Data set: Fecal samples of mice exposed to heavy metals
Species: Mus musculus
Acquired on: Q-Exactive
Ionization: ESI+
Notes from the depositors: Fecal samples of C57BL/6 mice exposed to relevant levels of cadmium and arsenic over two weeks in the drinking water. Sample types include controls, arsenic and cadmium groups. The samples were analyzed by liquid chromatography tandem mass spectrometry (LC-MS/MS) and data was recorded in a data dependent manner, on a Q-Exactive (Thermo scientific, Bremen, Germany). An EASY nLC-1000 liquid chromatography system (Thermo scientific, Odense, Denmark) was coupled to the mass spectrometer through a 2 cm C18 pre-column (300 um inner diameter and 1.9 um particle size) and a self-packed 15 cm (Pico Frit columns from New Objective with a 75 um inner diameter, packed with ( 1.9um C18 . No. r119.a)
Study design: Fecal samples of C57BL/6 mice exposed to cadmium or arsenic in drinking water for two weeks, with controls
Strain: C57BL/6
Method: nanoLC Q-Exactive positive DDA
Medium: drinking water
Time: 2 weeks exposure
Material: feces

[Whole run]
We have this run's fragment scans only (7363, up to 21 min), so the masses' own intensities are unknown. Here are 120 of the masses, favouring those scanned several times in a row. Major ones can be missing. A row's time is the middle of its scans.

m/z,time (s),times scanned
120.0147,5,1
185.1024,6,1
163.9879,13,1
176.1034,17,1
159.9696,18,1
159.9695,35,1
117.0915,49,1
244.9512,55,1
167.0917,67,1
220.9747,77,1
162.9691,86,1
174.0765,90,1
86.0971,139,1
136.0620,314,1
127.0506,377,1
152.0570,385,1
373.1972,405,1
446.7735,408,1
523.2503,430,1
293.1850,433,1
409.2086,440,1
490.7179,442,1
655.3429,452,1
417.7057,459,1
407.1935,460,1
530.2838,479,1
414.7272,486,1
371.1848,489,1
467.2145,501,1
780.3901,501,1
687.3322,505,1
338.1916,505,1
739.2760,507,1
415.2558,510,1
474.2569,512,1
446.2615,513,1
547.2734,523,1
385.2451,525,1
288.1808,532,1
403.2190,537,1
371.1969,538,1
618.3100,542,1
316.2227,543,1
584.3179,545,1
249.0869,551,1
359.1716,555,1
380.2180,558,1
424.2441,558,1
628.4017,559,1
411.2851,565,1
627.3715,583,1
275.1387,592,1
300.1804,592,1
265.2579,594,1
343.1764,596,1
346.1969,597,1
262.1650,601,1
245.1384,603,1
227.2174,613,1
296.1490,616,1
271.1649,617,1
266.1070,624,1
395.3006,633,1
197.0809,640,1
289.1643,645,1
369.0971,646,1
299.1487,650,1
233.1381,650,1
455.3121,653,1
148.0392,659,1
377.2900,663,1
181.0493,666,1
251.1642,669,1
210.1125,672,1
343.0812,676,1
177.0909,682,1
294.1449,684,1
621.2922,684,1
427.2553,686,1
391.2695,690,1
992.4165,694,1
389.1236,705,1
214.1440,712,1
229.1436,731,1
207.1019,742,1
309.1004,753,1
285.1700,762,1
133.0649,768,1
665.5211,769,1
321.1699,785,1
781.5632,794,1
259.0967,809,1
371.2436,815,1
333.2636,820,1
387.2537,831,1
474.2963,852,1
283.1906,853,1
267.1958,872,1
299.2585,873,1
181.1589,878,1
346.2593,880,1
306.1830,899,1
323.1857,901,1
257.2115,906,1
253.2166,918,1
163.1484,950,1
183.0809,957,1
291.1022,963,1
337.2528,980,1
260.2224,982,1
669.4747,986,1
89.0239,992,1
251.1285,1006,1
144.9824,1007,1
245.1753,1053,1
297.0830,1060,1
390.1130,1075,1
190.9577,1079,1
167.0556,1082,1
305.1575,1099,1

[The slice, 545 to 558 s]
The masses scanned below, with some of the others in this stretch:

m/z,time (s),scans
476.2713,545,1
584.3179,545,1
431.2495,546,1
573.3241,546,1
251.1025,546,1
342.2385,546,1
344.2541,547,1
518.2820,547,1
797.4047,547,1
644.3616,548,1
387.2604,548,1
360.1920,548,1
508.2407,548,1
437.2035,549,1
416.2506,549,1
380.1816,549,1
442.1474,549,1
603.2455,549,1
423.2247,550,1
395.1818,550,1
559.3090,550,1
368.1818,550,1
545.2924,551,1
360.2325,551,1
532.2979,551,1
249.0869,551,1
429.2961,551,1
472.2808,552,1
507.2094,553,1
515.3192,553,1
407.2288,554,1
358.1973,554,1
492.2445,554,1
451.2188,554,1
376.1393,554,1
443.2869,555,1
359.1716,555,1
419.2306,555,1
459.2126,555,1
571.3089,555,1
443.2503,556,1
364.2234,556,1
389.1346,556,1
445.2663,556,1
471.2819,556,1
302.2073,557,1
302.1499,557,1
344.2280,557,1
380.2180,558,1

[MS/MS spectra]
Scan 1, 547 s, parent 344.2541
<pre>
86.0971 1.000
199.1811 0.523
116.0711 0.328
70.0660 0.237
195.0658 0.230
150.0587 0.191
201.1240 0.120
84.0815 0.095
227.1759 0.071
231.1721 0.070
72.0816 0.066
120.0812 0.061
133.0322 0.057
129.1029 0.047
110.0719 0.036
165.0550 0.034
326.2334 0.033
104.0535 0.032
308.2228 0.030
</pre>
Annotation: Ion C17H34N3O4+, likely [M+H]+ of C17H33N3O4; structure open. (p = 0.94)

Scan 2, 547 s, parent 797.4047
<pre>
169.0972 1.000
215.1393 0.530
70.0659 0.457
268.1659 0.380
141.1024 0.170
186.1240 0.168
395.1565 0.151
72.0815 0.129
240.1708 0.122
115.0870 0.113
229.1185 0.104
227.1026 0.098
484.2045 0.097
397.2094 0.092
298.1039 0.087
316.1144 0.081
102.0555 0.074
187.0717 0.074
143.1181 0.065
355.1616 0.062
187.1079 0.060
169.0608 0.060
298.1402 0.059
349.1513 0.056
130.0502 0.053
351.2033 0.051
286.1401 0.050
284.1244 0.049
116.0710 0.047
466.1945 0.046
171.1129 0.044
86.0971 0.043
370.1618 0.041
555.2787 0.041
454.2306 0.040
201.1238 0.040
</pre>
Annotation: Ion C35H57N8O13+, likely [M+H]+ of C35H56N8O13; structure open. (p = 0.89) Likely class: Polypeptides.

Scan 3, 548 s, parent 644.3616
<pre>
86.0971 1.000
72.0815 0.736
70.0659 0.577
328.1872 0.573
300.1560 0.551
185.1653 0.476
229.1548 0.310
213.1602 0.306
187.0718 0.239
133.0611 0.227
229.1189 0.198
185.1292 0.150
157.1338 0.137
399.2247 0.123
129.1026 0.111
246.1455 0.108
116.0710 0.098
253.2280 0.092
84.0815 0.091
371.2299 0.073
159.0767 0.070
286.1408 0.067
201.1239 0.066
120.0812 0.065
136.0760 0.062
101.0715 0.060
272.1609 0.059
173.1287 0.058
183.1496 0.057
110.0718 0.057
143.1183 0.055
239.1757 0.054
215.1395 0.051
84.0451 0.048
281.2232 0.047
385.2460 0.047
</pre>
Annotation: Ion C28H50N7O10+, likely [M+H]+ of C28H49N7O10; structure open. (p = 0.87)

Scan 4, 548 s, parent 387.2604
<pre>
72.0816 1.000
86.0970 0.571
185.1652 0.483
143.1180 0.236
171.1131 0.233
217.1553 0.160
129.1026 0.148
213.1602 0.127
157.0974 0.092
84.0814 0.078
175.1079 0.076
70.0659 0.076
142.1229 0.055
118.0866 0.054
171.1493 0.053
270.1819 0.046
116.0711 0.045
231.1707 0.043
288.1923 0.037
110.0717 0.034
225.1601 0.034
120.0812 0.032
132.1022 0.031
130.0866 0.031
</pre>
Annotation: Peaks explained: 185.1652 C10H21N2O+, 143.1180 C7H15N2O+, 86.0970 C5H12N+, 72.0816 C4H10N+. Ion C18H35N4O5+, likely [M+H]+ of C18H34N4O5; structure open. (p = 0.95) Likely class: Polypeptides.

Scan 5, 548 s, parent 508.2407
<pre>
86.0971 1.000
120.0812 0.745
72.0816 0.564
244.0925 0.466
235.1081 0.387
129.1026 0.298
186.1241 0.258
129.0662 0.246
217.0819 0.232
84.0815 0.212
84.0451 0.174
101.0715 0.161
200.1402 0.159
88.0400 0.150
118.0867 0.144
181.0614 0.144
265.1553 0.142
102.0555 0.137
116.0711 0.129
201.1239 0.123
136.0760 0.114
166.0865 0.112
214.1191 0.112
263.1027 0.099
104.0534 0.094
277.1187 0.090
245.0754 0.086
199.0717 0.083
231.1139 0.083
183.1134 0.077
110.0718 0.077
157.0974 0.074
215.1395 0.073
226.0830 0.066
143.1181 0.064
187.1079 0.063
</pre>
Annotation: Ion C23H34N5O8+, likely [M+H]+ of C23H33N5O8; structure open. (p = 0.96)

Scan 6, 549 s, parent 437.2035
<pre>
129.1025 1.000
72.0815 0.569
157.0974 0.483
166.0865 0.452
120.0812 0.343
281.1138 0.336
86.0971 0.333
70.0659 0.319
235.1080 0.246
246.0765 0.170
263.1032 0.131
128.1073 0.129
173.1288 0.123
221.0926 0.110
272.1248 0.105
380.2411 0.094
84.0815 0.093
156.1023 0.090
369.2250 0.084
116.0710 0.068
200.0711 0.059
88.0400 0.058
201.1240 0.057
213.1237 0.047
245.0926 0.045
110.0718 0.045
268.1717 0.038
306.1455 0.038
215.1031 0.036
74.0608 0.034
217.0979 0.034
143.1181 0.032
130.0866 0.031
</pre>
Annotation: Ion C20H29N4O7+, likely [M+H]+ of C20H28N4O7; structure open. (p = 0.99). Likely class: Polypeptides.
Candidates for C20H28N4O7 [M+H]+, with the chance of each:
- CC(C)C(NC(=O)CN)C(=O)NC(CC(=O)O)C(=O)NC(Cc1ccccc1)C(=O)O (in silico) 0.15
- not listed 0.85

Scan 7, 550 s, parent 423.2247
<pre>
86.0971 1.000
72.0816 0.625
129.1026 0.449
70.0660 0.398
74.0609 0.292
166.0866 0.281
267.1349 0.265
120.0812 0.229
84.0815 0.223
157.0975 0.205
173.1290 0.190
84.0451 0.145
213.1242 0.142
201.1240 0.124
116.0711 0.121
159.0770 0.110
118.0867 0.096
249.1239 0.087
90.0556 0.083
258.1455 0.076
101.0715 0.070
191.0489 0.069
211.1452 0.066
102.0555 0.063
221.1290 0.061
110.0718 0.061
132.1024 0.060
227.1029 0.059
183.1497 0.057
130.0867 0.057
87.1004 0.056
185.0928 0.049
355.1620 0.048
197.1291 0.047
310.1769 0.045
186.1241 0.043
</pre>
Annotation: Assigned ions: 129.1026 C6H13N2O+, 86.0971 C5H12N+, 72.0816 C4H10N+, 70.0660 C4H8N+. Ion C20H31N4O6+, likely [M+H]+ of C20H30N4O6; structure open. (p = 0.98). Likely class: Polypeptides.
Candidates for C20H30N4O6 [M+H]+, with the chance of each:
- CC(C)C(NC(=O)CN)C(=O)NC(C(=O)NC(Cc1ccccc1)C(=O)O)C(C)O (in silico) 0.11
- not listed 0.89

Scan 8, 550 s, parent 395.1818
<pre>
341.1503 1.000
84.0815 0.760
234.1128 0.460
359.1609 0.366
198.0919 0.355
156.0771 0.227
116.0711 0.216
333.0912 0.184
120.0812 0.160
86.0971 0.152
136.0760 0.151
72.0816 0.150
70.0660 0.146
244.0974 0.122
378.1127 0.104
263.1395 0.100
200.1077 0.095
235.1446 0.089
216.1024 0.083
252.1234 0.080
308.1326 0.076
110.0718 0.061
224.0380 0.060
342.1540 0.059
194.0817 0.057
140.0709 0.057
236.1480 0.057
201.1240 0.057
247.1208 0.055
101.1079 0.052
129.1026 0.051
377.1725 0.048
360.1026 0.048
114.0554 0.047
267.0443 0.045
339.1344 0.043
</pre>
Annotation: Neutral losses: 2 H2O to 359.1609, 3 H2O to 341.1503, C5H8O4 to 263.1395. Fragment formulas: 341.1503 C19H21N2O4+, 234.1128 C13H16NO3+, 84.0815 C5H10N+. Ion C19H27N2O7+, likely [M+H]+ of C19H26N2O7; structure open. (p = 0.87) Likely class: Carboxylic acids and derivatives.

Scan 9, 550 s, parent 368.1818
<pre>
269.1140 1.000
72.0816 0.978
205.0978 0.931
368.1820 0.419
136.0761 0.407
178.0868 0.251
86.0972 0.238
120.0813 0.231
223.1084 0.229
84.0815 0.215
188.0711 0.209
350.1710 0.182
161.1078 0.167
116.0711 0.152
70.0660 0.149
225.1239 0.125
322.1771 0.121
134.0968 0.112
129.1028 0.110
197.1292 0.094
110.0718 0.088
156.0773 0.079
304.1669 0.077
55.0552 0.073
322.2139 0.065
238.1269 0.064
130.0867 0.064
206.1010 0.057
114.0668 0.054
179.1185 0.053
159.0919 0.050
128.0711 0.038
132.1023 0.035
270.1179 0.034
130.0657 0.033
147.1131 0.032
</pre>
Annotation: Ion C17H26N3O6+, likely [M+H]+ of C17H25N3O6; structure open. (p = 0.96)

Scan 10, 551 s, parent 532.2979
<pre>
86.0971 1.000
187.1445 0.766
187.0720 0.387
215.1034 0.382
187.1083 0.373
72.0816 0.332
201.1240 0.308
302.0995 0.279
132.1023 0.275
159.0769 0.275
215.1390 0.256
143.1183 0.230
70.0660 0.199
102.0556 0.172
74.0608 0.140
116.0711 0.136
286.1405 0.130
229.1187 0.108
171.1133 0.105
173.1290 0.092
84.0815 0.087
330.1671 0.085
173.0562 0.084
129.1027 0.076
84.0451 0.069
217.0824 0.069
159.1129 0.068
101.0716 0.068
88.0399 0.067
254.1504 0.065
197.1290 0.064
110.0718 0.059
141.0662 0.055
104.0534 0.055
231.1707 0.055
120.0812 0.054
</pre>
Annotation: Ion C23H42N5O9+, likely [M+H]+ of C23H41N5O9; structure open. (p = 0.95)

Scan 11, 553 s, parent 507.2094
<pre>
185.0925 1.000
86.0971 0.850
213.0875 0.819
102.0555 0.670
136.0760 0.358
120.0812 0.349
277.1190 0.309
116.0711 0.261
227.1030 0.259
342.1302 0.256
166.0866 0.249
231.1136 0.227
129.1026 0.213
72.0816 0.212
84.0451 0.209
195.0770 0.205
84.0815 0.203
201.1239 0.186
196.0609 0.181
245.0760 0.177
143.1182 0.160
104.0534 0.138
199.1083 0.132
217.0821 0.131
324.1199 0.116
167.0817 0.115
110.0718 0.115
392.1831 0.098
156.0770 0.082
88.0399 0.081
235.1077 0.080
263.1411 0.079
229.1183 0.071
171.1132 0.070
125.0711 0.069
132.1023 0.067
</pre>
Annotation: Peaks explained: 213.0875 C9H13N2O4+, 185.0925 C8H13N2O3+, 86.0971 C5H12N+. Ion C23H31N4O9+, likely [M+H]+ of C23H30N4O9; structure open. (p = 0.99)

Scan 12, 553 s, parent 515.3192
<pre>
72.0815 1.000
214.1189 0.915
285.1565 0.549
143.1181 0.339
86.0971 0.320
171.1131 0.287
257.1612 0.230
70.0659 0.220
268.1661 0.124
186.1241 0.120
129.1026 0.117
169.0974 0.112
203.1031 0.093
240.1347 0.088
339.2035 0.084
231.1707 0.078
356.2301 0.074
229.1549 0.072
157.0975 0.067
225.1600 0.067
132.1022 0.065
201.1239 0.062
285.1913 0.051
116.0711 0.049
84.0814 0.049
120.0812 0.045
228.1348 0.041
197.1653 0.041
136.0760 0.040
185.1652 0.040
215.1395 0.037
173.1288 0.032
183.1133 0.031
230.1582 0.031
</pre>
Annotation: Fragments: 285.1565 C12H21N4O4+, 214.1189 C9H16N3O3+, 171.1131 C8H15N2O2+, 143.1181 C7H15N2O+, 86.0971 C5H12N+, 72.0815 C4H10N+. Ion C23H43N6O7+, likely [M+H]+ of C23H42N6O7; structure open. (p = 0.97) Likely class: Carboxylic acids and derivatives.

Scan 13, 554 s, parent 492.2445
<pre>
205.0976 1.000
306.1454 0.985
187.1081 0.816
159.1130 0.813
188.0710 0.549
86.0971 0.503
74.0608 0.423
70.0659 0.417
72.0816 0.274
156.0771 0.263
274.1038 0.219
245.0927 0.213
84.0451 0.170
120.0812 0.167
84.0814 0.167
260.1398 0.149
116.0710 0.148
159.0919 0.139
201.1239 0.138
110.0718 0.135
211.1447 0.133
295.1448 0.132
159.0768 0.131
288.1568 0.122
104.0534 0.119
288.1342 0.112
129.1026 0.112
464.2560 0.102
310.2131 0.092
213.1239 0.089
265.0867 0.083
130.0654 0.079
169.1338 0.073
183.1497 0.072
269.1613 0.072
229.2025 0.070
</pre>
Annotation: Assigned product ions: 306.1454 C15H20N3O4+, 205.0976 C11H13N2O2+, 187.1081 C8H15N2O3+. Ion C23H34N5O7+, likely [M+H]+ of C23H33N5O7; structure open. (p = 0.95).
Candidates for C23H33N5O7 [M+H]+, with the chance of each:
- CC(C)C(NC(=O)C(N)CO)C(=O)NC(C(=O)NC(Cc1c[nH]c2ccccc12)C(=O)O)C(C)O (in silico) 0.21
- not listed 0.79

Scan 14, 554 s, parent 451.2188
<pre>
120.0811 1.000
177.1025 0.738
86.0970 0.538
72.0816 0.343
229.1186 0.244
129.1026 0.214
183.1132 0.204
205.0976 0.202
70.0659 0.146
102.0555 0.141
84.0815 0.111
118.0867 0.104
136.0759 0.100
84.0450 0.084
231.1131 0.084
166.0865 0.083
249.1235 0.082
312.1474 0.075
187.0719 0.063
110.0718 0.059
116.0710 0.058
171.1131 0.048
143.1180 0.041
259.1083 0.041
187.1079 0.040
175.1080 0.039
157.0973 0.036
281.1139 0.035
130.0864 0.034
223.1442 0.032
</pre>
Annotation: Ion C21H31N4O7+, likely [M+H]+ of C21H30N4O7; structure open. (p = 0.91). Likely class: Polypeptides.
Candidates for C21H30N4O7 [M+H]+, with the chance of each:
- CCC(C)C(NC(=O)C(CC(=O)O)NC(=O)CNC(=O)C(N)Cc1ccccc1)C(=O)O (in silico) 0.12
- CC(C)CC(NC(=O)C(CC(=O)O)NC(=O)CNC(=O)C(N)Cc1ccccc1)C(=O)O (in silico) 0.03
- not listed 0.85

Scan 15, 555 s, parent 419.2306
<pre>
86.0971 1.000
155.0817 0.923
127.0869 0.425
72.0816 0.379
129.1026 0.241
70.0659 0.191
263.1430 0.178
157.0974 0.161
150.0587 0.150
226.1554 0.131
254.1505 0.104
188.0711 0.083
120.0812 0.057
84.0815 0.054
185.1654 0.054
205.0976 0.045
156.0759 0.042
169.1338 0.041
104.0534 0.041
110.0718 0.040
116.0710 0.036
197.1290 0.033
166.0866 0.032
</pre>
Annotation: Ion formula probably C21H31N4O5+. This ion alone may not settle the call. (p = 0.65)

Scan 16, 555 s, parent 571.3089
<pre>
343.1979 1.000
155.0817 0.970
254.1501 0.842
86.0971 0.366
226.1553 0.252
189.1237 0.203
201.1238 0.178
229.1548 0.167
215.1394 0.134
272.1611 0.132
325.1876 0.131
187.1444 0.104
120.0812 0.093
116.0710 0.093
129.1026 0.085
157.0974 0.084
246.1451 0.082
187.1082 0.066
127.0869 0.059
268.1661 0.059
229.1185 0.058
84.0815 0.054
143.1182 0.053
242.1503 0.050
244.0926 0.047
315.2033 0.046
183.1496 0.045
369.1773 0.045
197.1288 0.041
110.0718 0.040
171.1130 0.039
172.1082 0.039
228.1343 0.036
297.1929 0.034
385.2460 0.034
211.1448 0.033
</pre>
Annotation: Assigned ions: 254.1501 C12H20N3O3+, 155.0817 C7H11N2O2+, 86.0971 C5H12N+. Ion C25H43N6O9+, likely [M+H]+ of C25H42N6O9; structure open. (p = 0.92) Likely class: Polypeptides.

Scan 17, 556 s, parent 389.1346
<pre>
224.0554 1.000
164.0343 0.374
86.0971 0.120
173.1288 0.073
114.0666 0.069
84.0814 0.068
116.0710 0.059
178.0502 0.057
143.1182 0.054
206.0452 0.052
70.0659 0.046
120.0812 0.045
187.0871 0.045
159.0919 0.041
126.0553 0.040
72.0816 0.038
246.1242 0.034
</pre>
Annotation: Ion C19H21N2O7+, likely [M+H]+ of C19H20N2O7; structure open. (p = 0.91) Likely class: Carboxylic acids and derivatives.

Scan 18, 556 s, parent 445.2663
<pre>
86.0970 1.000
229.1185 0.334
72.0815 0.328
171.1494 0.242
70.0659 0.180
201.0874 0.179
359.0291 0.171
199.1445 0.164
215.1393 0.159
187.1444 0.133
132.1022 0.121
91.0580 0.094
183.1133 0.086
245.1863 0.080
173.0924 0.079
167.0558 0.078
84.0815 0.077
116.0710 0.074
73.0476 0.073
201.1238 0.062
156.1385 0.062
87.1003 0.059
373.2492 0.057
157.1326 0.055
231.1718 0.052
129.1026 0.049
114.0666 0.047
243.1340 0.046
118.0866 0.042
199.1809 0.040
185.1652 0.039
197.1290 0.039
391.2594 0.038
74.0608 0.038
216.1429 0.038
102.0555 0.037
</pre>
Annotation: Ion formula probably C20H37N4O7+. (p = 0.59).
Candidates for C20H36N4O7 [M+H]+, with the chance of each:
- CCC(C)C(NC(=O)C(NC(=O)C(N)C(C)C)C(C)C)C(=O)NC(CC(=O)O)C(=O)O 0.06
- CCC(C)C(NC(=O)C(C)NC(=O)C(CCC(=O)O)NC(=O)C(N)CC(C)C)C(=O)O (in silico) 0.04
- not listed 0.90

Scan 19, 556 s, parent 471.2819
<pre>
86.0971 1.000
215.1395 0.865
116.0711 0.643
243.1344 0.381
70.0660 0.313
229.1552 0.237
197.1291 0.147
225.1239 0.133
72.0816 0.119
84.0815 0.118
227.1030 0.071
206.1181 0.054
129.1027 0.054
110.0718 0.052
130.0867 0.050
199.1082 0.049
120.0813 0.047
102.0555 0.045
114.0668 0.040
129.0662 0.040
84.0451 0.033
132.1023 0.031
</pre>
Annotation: Composition C22H39N4O7+; not identified further. (p = 0.98)

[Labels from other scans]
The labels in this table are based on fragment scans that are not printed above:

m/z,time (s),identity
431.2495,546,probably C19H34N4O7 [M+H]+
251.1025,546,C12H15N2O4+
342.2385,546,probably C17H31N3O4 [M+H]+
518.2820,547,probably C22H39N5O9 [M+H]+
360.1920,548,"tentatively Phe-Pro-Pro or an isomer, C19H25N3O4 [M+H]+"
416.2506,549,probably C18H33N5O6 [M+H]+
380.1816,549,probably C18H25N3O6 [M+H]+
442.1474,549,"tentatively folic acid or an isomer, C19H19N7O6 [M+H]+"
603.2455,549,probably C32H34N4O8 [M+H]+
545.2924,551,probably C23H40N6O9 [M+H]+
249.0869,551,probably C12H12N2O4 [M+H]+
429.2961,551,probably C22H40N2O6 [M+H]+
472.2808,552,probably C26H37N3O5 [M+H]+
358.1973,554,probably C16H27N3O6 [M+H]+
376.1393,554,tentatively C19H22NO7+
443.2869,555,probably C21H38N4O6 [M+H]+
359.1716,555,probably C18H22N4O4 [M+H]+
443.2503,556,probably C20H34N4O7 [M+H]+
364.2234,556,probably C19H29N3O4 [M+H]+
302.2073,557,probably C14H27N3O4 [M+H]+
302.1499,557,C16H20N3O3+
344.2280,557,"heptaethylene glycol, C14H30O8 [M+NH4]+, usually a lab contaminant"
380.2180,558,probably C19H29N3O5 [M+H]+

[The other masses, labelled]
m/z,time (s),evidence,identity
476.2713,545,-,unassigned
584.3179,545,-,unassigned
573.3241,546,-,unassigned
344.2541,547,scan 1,probably C17H33N3O4 [M+H]+
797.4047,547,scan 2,probably C35H56N8O13 [M+H]+
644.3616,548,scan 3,probably C28H49N7O10 [M+H]+
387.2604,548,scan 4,probably C18H34N4O5 [M+H]+
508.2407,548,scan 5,probably C23H33N5O8 [M+H]+
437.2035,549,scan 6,probably C20H28N4O7 [M+H]+
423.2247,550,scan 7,probably C20H30N4O6 [M+H]+
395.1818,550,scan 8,probably C19H26N2O7 [M+H]+
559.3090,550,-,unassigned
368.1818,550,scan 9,probably C17H25N3O6 [M+H]+
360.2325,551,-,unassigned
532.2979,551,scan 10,probably C23H41N5O9 [M+H]+
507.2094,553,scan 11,probably C23H30N4O9 [M+H]+
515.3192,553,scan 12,probably C23H42N6O7 [M+H]+
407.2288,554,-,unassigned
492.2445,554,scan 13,probably C23H33N5O7 [M+H]+
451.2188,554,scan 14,probably C21H30N4O7 [M+H]+
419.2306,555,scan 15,tentatively C21H31N4O5+
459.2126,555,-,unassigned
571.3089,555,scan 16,probably C25H42N6O9 [M+H]+
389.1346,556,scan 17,probably C19H20N2O7 [M+H]+
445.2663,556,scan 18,tentatively C20H37N4O7+
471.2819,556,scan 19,C22H39N4O7+